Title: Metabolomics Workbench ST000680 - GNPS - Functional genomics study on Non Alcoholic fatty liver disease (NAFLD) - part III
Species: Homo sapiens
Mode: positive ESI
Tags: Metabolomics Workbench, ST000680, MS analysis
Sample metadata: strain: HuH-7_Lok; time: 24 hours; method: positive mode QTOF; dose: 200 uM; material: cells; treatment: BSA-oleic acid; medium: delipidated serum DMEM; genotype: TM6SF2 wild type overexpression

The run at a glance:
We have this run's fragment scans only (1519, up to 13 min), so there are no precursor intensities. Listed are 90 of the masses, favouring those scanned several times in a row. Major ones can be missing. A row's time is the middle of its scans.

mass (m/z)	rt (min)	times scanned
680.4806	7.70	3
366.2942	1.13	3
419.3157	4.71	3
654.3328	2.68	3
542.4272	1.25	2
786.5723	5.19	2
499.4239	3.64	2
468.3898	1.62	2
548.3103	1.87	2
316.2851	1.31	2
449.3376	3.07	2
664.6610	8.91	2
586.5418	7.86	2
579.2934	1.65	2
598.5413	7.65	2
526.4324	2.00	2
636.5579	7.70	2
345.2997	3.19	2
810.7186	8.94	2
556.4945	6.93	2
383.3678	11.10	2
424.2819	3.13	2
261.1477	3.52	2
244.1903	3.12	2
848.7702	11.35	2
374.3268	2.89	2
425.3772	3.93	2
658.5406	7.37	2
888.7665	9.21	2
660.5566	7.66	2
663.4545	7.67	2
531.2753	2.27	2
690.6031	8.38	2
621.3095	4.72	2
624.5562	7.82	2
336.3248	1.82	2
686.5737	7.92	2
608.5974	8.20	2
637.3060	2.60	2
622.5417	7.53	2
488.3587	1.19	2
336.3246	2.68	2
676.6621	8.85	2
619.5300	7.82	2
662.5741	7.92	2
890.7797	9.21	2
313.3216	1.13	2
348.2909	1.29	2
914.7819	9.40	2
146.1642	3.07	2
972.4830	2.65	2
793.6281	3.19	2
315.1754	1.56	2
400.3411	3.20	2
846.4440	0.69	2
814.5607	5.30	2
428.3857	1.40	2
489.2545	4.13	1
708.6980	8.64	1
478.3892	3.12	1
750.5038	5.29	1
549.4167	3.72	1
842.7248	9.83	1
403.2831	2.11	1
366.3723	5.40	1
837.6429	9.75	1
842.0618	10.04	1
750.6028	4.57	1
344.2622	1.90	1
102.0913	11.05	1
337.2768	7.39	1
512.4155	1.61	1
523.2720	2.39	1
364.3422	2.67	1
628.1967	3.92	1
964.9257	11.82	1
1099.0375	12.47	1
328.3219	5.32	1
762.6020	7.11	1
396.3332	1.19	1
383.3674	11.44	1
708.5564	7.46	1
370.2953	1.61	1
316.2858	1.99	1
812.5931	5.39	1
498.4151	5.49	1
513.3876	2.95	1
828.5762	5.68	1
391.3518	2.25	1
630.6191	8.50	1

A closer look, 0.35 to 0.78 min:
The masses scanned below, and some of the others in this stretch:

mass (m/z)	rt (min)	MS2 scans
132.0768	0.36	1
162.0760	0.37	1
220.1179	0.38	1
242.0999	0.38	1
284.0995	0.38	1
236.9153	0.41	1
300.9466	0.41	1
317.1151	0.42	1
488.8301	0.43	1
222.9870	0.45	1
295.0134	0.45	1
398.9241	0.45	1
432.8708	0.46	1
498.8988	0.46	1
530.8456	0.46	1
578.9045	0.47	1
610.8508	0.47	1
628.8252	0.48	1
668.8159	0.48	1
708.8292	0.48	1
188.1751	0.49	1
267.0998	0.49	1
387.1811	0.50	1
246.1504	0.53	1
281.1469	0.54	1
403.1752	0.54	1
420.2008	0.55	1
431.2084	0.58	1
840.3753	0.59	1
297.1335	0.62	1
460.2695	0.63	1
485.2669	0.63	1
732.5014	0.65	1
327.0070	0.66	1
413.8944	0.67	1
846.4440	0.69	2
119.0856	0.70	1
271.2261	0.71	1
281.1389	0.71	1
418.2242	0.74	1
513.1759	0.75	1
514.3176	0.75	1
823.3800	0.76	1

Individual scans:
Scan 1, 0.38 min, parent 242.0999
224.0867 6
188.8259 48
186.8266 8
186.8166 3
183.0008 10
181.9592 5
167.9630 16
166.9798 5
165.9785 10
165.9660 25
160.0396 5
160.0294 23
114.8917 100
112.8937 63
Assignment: Composition C9H17NNaO5+; not identified further. Another ion of the same compound would help confirm this.

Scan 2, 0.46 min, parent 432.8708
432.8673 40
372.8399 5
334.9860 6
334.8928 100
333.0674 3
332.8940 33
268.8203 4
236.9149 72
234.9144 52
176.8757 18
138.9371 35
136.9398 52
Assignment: Likely inorganic or metal-containing ion. (p = 0.80)

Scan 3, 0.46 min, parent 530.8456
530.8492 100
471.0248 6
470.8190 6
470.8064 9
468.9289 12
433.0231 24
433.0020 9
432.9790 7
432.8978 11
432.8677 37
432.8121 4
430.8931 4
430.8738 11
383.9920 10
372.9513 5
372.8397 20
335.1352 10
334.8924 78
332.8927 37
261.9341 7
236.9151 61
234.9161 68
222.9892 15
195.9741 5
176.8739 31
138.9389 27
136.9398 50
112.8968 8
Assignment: Likely inorganic or metal-containing ion. (p = 0.80)

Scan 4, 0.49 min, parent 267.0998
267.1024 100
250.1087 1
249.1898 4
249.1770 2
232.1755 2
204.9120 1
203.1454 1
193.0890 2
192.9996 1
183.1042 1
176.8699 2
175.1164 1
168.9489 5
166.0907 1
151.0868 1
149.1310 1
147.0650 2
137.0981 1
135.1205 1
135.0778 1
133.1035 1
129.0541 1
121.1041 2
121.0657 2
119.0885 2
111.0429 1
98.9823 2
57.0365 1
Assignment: Small ions: 151.0868 C8H11N2O+.

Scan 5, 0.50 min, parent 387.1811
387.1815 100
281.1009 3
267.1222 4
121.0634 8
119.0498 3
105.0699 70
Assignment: [M+H]+ of C22H26O6; best candidate, uncertain: Cc1ccc(C2OC3COC(c4ccc(C)cc4)OC3C(C(O)CO)O2)cc1. (p = 0.55).
Peak formulas, by exact mass:
- 105.0699 C8H9+
- 267.1222 C14H19O5+
- 281.1009 C14H17O6+
- 387.1815 C22H27O6+ precursor
Candidates for C22H26O6 [M+H]+, with the chance of each:
- Cc1ccc(C2OC3COC(c4ccc(C)cc4)OC3C(C(O)CO)O2)cc1 (55%)
- Cc1ccccc1C1(C)OC2COC(c3ccccc3)OC2C(C(O)CO)O1 (4%)
- Cc1ccc(C2OCC(C3OC(c4ccc(C)cc4)OC3C(O)CO)O2)cc1 (4%)
- Cc1cccc(C2OC3COC(c4cccc(C)c4)OC3C(C(O)CO)O2)c1 (3%)
- not listed (34%)

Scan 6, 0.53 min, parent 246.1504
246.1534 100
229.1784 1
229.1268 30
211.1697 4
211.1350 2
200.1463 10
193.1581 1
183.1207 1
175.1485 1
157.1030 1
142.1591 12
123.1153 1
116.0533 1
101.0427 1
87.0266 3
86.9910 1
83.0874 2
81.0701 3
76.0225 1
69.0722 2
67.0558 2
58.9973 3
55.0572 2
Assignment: Small ions: 142.1591 C9H20N+, 81.0701 C6H9+.

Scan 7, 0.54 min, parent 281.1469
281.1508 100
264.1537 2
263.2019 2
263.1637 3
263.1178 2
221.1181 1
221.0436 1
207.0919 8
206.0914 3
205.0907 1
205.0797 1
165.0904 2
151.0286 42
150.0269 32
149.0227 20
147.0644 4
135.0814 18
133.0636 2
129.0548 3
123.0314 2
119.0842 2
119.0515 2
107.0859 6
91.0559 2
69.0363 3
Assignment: Small ions: 129.0548 C6H9O3+, 107.0859 C8H11+.

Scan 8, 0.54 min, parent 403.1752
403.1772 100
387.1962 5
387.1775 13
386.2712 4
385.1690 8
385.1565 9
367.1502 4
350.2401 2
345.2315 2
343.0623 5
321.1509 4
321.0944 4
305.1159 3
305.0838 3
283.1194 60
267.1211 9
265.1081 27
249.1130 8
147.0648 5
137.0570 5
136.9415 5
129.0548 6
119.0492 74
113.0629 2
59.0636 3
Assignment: Best ion formula, uncertain: C22H27O7+. A better scan would help confirm this. (p = 0.76).
Peak formulas, by exact mass:
- 119.0492 C8H7O+
- 129.0548 C6H9O3+
- 147.0648 C6H11O4+
- 249.1130 C14H17O4+
- 265.1081 C14H17O5+
- 267.1211 C14H19O5+
- 305.1159 C20H17O3+
- 403.1772 C22H27O7+ precursor

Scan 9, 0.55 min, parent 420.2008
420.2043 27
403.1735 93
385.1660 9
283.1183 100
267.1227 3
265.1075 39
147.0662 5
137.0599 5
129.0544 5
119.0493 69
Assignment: Precursor loses NH3 to 403.1735. Ranked ion formulas (unconfirmed): C22H30NO7+, score 0.55. If right, neutral C22H26O7, [M+NH4]+. Assuming C22H30NO7+: assigned ions: 403.1735 C22H27O7+, 385.1660 C22H25O6+, 283.1183 C14H19O6+, 265.1075 C14H17O5+, 137.0599 C8H9O2+, 129.0544 C6H9O3+, 119.0493 C8H7O+.

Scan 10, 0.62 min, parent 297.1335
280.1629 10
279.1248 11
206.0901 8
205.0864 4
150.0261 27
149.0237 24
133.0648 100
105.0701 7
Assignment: Ranked ion formulas (unconfirmed): C15H21O6+, score 0.93. If right, neutral C15H20O6, [M+H]+. Assuming C15H21O6+: peaks explained: 205.0864 C12H13O3+, 149.0237 C8H5O3+, 133.0648 C9H9O+, 105.0701 C8H9+.

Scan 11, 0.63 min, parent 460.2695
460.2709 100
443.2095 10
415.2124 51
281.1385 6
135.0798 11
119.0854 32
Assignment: Best ion formula, uncertain: C26H38NO6+. (p = 0.59).
Peak formulas, by exact mass:
- 119.0854 C9H11+
- 135.0798 C9H11O+
- 281.1385 C15H21O5+
- 415.2124 C24H31O6+ loss of C2H7N
- 460.2709 C26H38NO6+ precursor

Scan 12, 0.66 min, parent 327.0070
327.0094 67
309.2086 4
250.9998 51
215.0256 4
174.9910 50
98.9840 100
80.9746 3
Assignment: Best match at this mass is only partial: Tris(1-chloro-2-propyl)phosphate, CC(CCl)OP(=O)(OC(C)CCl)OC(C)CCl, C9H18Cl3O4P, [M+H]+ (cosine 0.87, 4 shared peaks).

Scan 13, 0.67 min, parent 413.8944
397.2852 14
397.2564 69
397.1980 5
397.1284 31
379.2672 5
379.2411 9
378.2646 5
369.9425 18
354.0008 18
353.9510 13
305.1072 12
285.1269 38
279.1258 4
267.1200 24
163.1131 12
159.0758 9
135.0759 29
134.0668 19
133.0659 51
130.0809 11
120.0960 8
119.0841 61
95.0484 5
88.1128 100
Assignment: Small ions: 159.0758 C6H11N2O3+, 88.1128 C5H14N+.

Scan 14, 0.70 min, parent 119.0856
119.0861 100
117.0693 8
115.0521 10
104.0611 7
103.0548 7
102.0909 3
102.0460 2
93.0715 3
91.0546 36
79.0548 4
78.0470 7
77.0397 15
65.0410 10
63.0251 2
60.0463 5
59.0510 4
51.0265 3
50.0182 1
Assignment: Composition C9H11+; not identified further. (p = 1.00).
Peak formulas, by exact mass:
- 78.0470 C6H6+•
- 79.0548 C6H7+ loss of C3H4
- 91.0546 C7H7+ loss of C2H4
- 103.0548 C8H7+ loss of CH4
- 104.0611 C8H8+•
- 119.0861 C9H11+ precursor

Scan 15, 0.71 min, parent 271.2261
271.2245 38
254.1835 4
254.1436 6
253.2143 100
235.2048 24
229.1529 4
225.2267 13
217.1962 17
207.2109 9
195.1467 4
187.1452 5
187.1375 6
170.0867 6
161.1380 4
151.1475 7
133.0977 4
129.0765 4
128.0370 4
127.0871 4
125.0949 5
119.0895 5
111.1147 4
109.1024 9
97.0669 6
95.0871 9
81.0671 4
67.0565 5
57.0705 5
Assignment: Composition C16H31O3+; not identified further. A better scan would help confirm this.

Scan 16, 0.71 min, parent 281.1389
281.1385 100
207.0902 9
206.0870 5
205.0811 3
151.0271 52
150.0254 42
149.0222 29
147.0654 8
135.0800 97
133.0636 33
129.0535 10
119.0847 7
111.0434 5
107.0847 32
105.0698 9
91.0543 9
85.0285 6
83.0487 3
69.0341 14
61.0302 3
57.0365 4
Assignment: C15H21O5+; most likely C15H20O5 as [M+H]+. No structure assigned.

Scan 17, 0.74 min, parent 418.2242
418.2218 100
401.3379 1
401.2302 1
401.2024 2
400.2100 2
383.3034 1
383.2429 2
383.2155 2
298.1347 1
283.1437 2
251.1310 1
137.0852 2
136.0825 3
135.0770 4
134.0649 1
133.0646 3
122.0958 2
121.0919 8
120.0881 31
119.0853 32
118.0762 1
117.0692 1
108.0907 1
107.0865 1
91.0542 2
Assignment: Small ions: 119.0853 C9H11+, 91.0542 C7H7+.

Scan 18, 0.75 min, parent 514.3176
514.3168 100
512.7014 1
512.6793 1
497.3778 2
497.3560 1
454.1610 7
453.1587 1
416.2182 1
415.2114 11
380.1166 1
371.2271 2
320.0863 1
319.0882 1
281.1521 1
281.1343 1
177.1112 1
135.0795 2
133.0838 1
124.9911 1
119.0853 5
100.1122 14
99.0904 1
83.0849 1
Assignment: Small ions: 119.0853 C9H11+, 100.1122 C6H14N+, 83.0849 C6H11+.

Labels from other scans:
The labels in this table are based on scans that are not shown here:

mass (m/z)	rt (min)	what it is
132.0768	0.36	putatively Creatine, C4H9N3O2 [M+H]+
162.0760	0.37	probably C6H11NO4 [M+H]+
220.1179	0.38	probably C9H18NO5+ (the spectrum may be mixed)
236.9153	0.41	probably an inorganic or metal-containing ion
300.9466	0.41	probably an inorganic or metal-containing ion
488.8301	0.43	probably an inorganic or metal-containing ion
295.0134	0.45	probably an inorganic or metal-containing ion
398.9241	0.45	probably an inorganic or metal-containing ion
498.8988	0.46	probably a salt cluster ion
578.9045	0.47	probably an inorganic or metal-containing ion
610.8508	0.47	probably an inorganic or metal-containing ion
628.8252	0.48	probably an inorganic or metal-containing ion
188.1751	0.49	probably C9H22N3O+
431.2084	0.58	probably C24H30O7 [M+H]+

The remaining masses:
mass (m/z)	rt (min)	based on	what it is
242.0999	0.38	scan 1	probably C9H17NNaO5+
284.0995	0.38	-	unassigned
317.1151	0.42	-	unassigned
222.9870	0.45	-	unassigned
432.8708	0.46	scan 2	probably an inorganic or metal-containing ion
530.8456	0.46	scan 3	probably an inorganic or metal-containing ion
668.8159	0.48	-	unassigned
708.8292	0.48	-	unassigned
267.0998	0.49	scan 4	unassigned
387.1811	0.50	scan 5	tentatively Cc1ccc(C2OC3COC(c4ccc(C)cc4)OC3C(C(O)CO)O2)cc1, C22H26O6 [M+H]+
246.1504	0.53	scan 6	unassigned
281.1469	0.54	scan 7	unassigned
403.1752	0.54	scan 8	tentatively C22H27O7+
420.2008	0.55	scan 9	unassigned
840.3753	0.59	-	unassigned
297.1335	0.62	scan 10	unassigned
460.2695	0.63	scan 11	tentatively C26H38NO6+
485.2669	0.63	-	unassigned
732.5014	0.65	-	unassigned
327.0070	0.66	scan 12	unassigned
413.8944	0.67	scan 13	unassigned
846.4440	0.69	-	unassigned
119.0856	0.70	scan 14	C9H11+
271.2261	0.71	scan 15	probably C16H31O3+
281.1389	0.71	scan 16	probably C15H20O5 [M+H]+
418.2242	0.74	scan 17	unassigned
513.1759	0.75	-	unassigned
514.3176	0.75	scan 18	unassigned
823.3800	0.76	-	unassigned